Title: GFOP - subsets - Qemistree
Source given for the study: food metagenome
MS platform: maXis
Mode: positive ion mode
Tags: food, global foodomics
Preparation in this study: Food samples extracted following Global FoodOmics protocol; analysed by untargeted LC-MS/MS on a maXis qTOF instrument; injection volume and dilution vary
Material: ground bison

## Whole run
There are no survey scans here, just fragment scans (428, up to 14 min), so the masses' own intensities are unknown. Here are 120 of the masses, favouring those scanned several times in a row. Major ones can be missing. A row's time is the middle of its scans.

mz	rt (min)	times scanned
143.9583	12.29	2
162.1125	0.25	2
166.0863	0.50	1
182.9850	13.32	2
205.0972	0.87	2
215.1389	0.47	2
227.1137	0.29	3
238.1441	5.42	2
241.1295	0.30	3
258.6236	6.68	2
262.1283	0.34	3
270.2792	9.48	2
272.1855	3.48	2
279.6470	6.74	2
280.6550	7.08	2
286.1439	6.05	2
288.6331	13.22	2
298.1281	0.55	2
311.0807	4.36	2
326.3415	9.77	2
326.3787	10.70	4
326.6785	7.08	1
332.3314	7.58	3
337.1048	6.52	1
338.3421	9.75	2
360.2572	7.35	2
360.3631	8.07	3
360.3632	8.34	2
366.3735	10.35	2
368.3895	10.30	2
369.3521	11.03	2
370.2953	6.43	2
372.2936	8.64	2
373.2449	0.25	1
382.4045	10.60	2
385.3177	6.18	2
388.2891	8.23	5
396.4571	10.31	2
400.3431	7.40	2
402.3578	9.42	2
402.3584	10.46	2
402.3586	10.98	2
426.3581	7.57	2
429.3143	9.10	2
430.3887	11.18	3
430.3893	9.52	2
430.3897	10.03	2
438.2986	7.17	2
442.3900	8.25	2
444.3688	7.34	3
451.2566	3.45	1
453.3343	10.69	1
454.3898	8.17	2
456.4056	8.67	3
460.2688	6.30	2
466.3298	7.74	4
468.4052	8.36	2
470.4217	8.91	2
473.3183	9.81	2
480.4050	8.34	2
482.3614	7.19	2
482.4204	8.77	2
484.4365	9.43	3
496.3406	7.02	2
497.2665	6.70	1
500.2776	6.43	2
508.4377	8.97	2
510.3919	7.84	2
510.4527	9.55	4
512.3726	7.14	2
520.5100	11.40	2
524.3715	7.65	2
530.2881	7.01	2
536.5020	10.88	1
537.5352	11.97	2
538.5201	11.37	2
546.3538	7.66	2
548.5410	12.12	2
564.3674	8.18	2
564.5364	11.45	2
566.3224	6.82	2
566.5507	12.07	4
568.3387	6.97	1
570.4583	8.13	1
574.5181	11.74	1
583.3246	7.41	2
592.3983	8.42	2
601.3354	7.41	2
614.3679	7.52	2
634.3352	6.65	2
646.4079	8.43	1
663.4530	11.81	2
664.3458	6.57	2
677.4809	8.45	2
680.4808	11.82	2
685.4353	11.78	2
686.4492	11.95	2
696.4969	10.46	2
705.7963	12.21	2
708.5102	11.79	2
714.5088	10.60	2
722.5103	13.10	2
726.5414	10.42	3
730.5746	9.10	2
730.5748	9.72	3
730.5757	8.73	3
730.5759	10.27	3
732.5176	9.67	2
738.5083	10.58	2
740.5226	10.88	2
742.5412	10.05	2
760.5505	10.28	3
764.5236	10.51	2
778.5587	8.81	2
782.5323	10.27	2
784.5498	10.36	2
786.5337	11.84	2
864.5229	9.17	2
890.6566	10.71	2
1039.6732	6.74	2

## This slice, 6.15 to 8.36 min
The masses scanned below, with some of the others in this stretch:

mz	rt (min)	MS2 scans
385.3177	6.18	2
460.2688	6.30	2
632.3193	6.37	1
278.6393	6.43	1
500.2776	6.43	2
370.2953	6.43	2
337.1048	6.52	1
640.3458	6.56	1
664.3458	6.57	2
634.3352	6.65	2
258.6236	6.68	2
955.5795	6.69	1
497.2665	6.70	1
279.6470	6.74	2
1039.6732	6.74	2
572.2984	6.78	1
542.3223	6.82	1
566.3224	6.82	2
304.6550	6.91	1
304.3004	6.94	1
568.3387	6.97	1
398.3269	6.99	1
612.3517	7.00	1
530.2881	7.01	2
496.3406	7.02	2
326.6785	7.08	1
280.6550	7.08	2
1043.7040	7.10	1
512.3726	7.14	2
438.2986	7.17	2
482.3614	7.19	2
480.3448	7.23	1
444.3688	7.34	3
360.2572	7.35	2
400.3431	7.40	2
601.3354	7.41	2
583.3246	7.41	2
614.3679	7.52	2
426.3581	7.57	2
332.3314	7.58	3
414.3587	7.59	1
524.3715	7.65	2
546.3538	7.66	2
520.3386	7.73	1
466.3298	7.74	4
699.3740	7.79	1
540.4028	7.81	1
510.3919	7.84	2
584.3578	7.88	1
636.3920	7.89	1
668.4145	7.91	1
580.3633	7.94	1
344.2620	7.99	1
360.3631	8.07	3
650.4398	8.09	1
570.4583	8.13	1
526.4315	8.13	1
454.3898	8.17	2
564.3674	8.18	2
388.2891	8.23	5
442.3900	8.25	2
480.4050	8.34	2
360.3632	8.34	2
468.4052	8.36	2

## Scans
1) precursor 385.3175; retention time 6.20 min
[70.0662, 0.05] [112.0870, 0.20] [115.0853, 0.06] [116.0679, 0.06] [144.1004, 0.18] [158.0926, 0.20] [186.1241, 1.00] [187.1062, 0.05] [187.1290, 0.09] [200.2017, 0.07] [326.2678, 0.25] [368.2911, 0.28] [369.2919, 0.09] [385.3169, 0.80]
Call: Likely Ethyl lauroyl arginate, CCCCCCCCCCCC(=O)NC(CCCN=C(N)N)C(=O)OCC or a close isomer (C20H40N4O3, [M+H]+). Class: Carboxylic acids and derivatives.
Fragment ions:
385.3169 C20H41N4O3+ (precursor)
368.2911 C20H38N3O3+ (NH3 lost)
200.2017 C12H26NO+
186.1241 C8H16N3O2+
158.0926 C6H12N3O2+
112.0870 C5H10N3+

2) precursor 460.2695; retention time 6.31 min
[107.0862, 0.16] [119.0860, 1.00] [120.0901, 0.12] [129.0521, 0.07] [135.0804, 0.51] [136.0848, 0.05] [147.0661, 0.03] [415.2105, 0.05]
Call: Fragments with one fitting formula: 119.0860 C9H11+, 107.0862 C8H11+. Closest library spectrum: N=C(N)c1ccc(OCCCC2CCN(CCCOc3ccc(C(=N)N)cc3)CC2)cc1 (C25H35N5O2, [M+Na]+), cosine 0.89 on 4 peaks; too weak to name it.

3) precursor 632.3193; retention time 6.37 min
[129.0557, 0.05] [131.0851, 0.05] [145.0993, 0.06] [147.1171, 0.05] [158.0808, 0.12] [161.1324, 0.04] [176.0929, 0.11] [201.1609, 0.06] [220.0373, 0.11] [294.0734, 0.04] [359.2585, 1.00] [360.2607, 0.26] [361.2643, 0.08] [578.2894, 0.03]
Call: Fragments with one fitting formula: 147.1171 C11H15+, 131.0851 C10H11+.

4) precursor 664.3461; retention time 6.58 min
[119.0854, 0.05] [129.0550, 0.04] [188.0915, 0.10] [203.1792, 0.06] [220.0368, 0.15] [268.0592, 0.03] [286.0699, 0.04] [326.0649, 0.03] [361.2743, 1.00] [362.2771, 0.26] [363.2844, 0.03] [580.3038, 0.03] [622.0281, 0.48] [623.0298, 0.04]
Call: C31H55NO12P+; most likely C31H54NO12P as [M+H]+. No structure assigned. Class: Glycerophospholipids.
Chance of each structure for C31H54NO12P [M+H]+:
15% CCCCCC=CCC=CCC=CCC=CCCCC(=O)OC(CO)COP(=O)(O)OCCNCC1(O)OCC(O)C(O)C1O (in silico)
6% CCCCCC=CCC=CCC=CCC=CCCCC(=O)OCC(O)COP(=O)(O)OCCNCC1(O)OCC(O)C(O)C1O (in silico)
79% not listed
Fragment ions:
361.2743 C23H37O3+
220.0368 C7H11NO5P+
203.1792 C15H23+
188.0915 C8H14NO4+
119.0854 C9H11+

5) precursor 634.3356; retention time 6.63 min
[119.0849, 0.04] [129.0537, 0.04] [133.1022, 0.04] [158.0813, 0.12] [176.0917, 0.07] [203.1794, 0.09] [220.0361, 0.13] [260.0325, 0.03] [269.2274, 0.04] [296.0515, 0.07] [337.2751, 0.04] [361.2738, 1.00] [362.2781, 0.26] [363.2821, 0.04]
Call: Ion formula probably C30H53NO11P+.
Fragment ions:
361.2738 C23H37O3+
337.2751 C21H37O3+
296.0515 C9H15NO8P+
269.2274 C20H29+
220.0361 C7H11NO5P+
203.1794 C15H23+
176.0917 C7H14NO4+
158.0813 C7H12NO3+
129.0537 C6H9O3+

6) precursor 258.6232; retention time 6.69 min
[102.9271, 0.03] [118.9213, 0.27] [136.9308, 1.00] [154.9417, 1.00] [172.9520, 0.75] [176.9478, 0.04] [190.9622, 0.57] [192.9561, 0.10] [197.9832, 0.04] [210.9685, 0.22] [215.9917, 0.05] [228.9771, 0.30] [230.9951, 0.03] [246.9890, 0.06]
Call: Reads as inorganic or metal-containing ion.

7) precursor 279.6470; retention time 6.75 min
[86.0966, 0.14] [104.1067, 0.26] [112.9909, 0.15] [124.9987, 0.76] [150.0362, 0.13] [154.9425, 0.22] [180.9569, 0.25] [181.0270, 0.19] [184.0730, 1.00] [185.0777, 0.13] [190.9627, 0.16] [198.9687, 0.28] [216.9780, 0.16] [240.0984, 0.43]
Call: Not annotated.

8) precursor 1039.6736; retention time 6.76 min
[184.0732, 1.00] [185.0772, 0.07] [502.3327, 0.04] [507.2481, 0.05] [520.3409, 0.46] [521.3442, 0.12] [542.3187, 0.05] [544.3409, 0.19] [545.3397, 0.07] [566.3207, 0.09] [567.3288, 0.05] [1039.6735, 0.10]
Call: Ion formula probably C52H101N2O14P2+.

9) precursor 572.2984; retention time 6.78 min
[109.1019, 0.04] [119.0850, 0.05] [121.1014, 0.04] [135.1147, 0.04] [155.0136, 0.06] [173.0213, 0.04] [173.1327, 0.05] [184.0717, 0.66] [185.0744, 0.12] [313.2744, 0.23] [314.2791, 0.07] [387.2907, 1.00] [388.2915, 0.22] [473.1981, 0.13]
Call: Ion formula C28H47NO9P+; adduct and structure open. Class: Glycerophospholipids.
Fragment ions:
387.2907 C25H39O3+
313.2744 C19H37O3+
173.1327 C13H17+
173.0213 C3H10O6P+
121.1014 C9H13+
119.0850 C9H11+
109.1019 C8H13+

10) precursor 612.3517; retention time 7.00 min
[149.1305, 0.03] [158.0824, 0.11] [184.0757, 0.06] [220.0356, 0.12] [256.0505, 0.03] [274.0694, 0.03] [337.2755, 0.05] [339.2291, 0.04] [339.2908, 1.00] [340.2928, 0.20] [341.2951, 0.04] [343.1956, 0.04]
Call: Ion formula probably C28H55NO11P+.
Fragment ions:
339.2908 C21H39O3+
337.2755 C21H37O3+
220.0356 C11H8O5+•

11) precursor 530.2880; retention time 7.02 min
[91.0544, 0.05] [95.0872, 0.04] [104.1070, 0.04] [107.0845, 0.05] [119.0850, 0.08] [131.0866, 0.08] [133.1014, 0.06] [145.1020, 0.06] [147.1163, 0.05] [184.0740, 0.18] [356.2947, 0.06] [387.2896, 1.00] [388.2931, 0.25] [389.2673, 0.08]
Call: Ion formula probably C26H45NO8P+. Class: Glycerophospholipids.
Fragment ions:
389.2673 C24H37O4+
387.2896 C25H39O3+
356.2947 C24H38NO+
147.1163 C11H15+
145.1020 C11H13+
133.1014 C10H13+
119.0850 C9H11+
104.1070 C5H14NO+
91.0544 C7H7+

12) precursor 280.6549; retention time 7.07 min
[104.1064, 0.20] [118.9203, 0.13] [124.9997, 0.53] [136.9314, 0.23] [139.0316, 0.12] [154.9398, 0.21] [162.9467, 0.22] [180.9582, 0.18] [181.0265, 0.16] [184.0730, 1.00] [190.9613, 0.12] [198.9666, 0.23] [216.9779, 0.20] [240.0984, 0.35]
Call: Reads as inorganic or metal-containing ion. A better scan would help confirm this.

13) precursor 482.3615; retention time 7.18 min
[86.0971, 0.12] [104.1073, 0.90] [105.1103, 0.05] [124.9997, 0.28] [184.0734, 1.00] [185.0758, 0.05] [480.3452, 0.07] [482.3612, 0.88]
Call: Probably LPC O-16:0, C24H52NO6P, as [M+H]+.
Fragment ions:
482.3612 C24H53NO6P+ (precursor)
124.9997 C2H6O4P+
104.1073 C5H14NO+
86.0971 C5H12N+

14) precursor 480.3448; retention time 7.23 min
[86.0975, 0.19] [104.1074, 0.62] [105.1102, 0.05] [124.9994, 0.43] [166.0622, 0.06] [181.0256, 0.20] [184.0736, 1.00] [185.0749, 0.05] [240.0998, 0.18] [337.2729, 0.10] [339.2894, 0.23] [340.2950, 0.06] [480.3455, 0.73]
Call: C24H51NO6P+; most likely C24H50NO6P as [M+H]+. No structure assigned. Class: Glycerophospholipids.
Fragment ions:
480.3455 C24H51NO6P+ (precursor)
339.2894 C21H39O3+
337.2729 C21H37O3+
240.0998 C8H19NO5P+
181.0256 C5H10O5P+
166.0622 C5H13NO3P+
124.9994 C2H6O4P+
104.1074 C5H14NO+

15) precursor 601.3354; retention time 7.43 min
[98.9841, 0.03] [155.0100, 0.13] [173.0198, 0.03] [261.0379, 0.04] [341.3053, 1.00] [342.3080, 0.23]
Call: Probably LPI 18:0, C27H53O12P, as [M+H]+.
Fragment ions:
341.3053 C21H41O3+
155.0100 C3H8O5P+

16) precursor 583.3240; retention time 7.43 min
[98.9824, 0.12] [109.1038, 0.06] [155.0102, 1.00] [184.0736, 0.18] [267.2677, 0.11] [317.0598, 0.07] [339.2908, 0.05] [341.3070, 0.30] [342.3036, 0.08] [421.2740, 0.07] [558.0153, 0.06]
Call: Probably LPI 18:0, C27H53O12P, as [M+H-H2O]+.
Fragment ions:
341.3070 C21H41O3+
339.2908 C21H39O3+
267.2677 C18H35O+
155.0102 C3H8O5P+

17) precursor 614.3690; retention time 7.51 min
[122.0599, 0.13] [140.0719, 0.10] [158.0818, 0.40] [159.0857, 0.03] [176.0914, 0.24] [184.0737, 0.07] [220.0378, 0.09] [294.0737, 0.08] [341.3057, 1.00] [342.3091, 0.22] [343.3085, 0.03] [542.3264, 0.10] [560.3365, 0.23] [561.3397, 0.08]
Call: Neutral losses: 3 H2O to 560.3365. Fragments with one fitting formula: 158.0818 C7H12NO3+.

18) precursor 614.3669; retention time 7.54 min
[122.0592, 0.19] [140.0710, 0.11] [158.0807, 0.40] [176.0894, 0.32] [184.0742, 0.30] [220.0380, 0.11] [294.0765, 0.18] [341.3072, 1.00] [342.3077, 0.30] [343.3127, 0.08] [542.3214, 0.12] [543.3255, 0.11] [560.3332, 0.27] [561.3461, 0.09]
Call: Neutral losses: 3 H2O to 560.3332. Fragments with one fitting formula: 140.0710 C7H10NO2+.

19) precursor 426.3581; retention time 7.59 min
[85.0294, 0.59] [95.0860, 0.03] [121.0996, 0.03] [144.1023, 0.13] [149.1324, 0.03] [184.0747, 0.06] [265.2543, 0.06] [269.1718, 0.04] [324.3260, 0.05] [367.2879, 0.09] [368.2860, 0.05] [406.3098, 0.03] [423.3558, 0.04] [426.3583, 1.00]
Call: Ion formula C25H48NO4+; adduct and structure open. A better scan would help confirm this.
Fragment ions:
426.3583 C25H48NO4+ (precursor)
324.3260 C21H42NO+
149.1324 C11H17+
144.1023 C7H14NO2+
95.0860 C7H11+
85.0294 C4H5O2+

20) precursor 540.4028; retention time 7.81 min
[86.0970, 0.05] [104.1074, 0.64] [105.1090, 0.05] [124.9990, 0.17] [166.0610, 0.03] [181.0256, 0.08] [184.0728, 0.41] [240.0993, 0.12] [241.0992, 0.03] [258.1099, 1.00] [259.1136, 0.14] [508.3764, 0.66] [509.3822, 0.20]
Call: Neutral losses: CH4O to 508.3764. Fragments with one fitting formula: 104.1074 C5H14NO+.

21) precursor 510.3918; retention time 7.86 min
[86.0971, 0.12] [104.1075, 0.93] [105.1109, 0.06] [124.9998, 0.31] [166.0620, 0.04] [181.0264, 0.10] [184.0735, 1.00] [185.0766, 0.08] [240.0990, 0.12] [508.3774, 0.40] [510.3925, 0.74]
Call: C26H57NO6P+; most likely C26H56NO6P as [M+H]+. No structure assigned. Class: Glycerophospholipids.
Fragment ions:
510.3925 C26H57NO6P+ (precursor)
240.0990 C8H19NO5P+
181.0264 C5H10O5P+
124.9998 C2H6O4P+
104.1075 C5H14NO+
86.0971 C5H12N+

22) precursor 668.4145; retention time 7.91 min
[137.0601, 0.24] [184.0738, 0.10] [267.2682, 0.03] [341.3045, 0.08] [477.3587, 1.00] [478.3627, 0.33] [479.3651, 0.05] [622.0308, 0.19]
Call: Candidate ion formulas, none certain: C32H63NO11P+ 0.42.

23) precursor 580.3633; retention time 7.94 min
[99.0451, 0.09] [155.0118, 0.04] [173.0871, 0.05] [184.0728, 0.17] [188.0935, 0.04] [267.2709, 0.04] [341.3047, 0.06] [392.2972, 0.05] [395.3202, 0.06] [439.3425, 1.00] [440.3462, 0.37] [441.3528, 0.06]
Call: Ion formula C28H55NO9P+; adduct and structure open. Class: Glycerophospholipids.
Fragment ions:
439.3425 C26H47O5+
341.3047 C21H41O3+
99.0451 C5H7O2+

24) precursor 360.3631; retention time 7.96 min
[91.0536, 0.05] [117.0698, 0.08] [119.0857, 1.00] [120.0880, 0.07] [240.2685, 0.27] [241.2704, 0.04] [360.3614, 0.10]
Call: [M]+ of C25H46N; a weak lead is (4-ethylphenyl)methyl-dimethyl-tetradecylazanium, CCCCCCCCCCCCCC[N+](C)(C)Cc1ccc(CC)cc1 or something close to it. Class: Benzene and substituted derivatives.
Fragment ions:
360.3614 C25H46N+ (precursor)
240.2685 C16H34N+
119.0857 C9H11+
117.0698 C9H9+
91.0536 C7H7+

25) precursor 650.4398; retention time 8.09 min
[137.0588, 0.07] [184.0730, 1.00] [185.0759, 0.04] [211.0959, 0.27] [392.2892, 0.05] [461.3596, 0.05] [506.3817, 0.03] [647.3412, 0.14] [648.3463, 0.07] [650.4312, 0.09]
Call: C33H65NO9P+; most likely C33H64NO9P as [M+H]+. No structure assigned. Class: Glycerophospholipids.
Fragment ions:
211.0959 C11H15O4+
137.0588 C8H9O2+

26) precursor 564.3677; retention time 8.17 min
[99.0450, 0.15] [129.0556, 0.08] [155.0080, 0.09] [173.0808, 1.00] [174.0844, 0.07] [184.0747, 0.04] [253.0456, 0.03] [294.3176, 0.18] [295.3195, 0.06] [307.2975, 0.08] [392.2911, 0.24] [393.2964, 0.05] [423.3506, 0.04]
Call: C28H55NO8P+; most likely C28H54NO8P as [M+H]+. No structure assigned. Class: Glycerophospholipids.
Fragment ions:
392.2911 C20H43NO4P+
173.0808 C8H13O4+
129.0556 C6H9O3+
99.0450 C5H7O2+

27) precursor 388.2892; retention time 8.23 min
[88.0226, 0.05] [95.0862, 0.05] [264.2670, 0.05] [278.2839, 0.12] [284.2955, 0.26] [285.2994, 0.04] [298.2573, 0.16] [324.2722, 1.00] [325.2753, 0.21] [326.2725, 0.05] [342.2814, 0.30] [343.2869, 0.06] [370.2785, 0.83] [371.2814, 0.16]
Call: C21H42NO3S+; most likely C21H41NO3S as [M+H]+. No structure assigned.
Fragment ions:
370.2785 C21H40NO2S+ (H2O lost)
342.2814 C20H40NOS+ (CH2O2 lost)
324.2722 C20H38NS+ (CH2O2 + H2O lost)
298.2573 C18H36NS+ (C3H6O3 lost)
284.2955 C18H38NO+
278.2839 C19H36N+
95.0862 C7H11+

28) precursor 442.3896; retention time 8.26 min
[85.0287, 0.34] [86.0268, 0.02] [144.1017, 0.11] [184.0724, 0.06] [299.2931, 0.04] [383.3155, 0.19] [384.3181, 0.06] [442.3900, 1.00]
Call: [M+H]+ of CAR 19:0, C26H51NO4 (rule-based lipid annotation). The spectrum gives chain length, not branching or attachment site.
Fragment ions:
442.3900 C26H52NO4+ (precursor)
383.3155 C23H43O4+ (C3H9N lost)
299.2931 C19H39O2+
144.1017 C7H14NO2+
85.0287 C4H5O2+

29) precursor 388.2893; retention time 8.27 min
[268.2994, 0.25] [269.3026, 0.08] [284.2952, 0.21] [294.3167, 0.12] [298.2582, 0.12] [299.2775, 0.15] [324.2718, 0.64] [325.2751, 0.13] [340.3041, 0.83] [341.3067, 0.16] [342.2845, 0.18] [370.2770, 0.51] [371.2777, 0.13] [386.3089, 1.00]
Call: Ion formula probably C21H42NO3S+. A better scan would help confirm this.

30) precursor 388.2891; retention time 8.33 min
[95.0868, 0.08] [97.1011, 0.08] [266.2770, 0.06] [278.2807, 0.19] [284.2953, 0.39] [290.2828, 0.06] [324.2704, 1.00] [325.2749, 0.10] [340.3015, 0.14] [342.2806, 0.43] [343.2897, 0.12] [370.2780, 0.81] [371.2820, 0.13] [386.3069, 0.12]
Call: C21H42NO3S+; most likely C21H41NO3S as [M+H]+. No structure assigned.
Fragment ions:
370.2780 C21H40NO2S+ (H2O lost)
324.2704 C20H38NS+ (CH2O2 + H2O lost)
290.2828 C20H36N+
284.2953 C18H38NO+
97.1011 C7H13+

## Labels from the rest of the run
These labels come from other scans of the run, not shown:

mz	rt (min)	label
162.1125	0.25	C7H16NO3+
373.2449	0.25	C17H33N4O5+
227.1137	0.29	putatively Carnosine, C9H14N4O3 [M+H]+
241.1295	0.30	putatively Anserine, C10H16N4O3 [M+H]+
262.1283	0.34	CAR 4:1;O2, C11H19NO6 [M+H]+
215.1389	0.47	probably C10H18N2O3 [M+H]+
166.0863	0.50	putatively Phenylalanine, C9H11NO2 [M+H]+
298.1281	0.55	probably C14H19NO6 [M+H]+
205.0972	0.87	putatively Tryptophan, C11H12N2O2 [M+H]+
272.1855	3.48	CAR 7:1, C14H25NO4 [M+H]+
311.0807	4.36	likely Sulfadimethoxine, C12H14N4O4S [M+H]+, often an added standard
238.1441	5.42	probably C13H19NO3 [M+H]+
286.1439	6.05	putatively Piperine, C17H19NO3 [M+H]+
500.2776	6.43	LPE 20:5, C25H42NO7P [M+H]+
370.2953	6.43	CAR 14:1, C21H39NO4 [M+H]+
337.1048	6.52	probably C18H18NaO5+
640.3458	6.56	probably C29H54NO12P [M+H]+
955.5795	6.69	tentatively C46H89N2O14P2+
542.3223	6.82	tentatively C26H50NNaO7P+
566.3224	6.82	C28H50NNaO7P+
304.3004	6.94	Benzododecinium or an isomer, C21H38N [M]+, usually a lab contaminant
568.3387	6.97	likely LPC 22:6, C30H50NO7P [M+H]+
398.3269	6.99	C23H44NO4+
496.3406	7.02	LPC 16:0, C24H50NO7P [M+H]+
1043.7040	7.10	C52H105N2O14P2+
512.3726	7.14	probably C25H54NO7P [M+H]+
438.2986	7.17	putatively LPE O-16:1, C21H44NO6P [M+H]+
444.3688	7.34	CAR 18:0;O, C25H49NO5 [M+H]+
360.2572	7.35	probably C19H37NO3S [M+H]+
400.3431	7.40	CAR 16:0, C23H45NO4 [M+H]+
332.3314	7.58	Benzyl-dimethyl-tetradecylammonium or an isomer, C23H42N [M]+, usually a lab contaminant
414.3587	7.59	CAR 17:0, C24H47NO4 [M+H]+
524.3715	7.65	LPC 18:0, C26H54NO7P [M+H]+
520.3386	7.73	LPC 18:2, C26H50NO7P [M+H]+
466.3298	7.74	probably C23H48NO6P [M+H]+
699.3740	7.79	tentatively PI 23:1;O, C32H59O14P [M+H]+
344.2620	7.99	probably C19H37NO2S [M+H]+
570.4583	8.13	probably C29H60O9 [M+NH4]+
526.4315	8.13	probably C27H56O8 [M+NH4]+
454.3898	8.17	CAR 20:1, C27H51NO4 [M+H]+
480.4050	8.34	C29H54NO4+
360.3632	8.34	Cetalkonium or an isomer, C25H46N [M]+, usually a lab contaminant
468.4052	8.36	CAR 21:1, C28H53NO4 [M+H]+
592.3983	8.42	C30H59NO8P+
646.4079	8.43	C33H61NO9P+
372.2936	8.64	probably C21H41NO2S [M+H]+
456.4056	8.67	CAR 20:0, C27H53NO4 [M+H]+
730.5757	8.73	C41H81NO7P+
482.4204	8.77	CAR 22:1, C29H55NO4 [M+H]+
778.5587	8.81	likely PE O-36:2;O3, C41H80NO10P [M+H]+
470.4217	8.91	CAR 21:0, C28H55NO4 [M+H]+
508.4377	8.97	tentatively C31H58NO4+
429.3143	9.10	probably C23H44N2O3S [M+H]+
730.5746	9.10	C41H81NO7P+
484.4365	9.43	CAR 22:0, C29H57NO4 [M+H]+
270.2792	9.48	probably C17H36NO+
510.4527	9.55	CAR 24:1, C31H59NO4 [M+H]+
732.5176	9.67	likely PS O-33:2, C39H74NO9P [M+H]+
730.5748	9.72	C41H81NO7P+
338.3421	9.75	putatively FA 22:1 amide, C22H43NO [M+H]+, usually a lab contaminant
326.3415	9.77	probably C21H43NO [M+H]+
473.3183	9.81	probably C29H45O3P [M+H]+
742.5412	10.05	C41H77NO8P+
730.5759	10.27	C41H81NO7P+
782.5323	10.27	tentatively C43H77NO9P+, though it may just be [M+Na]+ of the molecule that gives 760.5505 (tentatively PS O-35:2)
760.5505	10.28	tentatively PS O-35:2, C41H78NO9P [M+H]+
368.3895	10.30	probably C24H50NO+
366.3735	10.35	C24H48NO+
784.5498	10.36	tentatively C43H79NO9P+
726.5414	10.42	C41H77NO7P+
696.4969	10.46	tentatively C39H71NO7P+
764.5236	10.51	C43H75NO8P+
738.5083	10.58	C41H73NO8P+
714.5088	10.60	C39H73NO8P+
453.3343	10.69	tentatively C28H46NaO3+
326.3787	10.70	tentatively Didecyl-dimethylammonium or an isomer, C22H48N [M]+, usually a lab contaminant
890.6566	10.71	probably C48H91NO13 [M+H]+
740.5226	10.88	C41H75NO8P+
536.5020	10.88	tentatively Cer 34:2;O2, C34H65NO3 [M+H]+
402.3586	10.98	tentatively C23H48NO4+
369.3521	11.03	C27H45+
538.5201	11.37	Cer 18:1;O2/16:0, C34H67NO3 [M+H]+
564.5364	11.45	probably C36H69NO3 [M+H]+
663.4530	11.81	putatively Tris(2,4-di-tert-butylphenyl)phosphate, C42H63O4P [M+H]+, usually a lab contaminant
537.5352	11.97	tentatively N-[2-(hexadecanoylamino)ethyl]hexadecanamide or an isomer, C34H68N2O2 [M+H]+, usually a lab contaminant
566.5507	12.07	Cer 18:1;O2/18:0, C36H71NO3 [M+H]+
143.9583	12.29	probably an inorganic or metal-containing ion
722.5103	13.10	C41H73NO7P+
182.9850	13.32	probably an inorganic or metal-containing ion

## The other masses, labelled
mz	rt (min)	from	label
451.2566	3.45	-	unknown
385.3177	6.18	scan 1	likely Ethyl lauroyl arginate or an isomer, C20H40N4O3 [M+H]+
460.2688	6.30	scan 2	unknown
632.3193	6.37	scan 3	unknown
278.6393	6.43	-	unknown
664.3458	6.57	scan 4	probably C31H54NO12P [M+H]+
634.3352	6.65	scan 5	tentatively C30H53NO11P+
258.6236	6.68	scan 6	probably an inorganic or metal-containing ion
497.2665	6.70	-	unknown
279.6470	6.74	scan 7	unknown
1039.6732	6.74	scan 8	tentatively C52H101N2O14P2+
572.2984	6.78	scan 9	C28H47NO9P+
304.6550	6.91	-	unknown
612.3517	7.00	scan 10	tentatively C28H55NO11P+
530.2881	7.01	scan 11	tentatively C26H45NO8P+
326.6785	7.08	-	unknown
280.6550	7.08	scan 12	probably an inorganic or metal-containing ion
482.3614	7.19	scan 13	likely LPC O-16:0, C24H52NO6P [M+H]+
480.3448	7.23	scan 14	probably C24H50NO6P [M+H]+
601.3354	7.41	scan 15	likely LPI 18:0, C27H53O12P [M+H]+
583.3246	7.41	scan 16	likely LPI 18:0, C27H53O12P [M+H-H2O]+
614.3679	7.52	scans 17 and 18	unknown
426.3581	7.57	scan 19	probably C25H48NO4+
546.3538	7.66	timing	probably [M+Na]+ of the molecule that gives 524.3715 (LPC 18:0)
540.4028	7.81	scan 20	unknown
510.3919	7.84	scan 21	probably C26H56NO6P [M+H]+
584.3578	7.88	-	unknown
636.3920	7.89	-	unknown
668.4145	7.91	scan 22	unknown
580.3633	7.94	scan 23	C28H55NO9P+
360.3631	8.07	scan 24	tentatively (4-ethylphenyl)methyl-dimethyl-tetradecylazanium or an isomer, C25H46N [M]+, usually a lab contaminant
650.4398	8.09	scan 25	probably C33H64NO9P [M+H]+
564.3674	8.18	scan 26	probably C28H54NO8P [M+H]+
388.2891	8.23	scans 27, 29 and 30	probably C21H41NO3S [M+H]+
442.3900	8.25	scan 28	CAR 19:0, C26H51NO4 [M+H]+
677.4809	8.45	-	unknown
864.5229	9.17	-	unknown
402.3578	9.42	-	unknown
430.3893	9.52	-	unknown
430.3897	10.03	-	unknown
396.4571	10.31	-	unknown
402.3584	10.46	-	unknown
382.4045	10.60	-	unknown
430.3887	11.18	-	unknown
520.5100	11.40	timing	probably [M+H-H2O]+ of the molecule that gives 538.5201 (Cer 18:1;O2/16:0)
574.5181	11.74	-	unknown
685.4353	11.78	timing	probably [M+Na]+ of the molecule that gives 663.4530 (putatively Tris(2,4-di-tert-butylphenyl)phosphate), usually a lab contaminant
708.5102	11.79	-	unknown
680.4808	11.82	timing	probably [M+NH4]+ of the molecule that gives 663.4530 (putatively Tris(2,4-di-tert-butylphenyl)phosphate), usually a lab contaminant
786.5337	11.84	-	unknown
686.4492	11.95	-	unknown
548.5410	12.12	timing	probably [M+H-H2O]+ of the molecule that gives 566.5507 (Cer 18:1;O2/18:0)
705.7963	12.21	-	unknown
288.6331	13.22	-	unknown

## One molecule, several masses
- At 7.65 min, 2 masses probably come from one molecule, LPC 18:0 (C26H54NO7P): 524.3715 [M+H]+ and 546.3538 [M+Na]+.
- At 11.37 min, 2 masses probably come from one molecule, Cer 18:1;O2/16:0 (C34H67NO3): 538.5201 [M+H]+ and 520.5100 [M+H-H2O]+.
- At 11.81 min, 3 masses probably come from one molecule, putatively Tris(2,4-di-tert-butylphenyl)phosphate (C42H63O4P), usually a lab contaminant: 663.4530 [M+H]+, 685.4353 [M+Na]+ and 680.4808 [M+NH4]+.
- At 12.07 min, 2 masses probably come from one molecule, Cer 18:1;O2/18:0 (C36H71NO3): 566.5507 [M+H]+ and 548.5410 [M+H-H2O]+.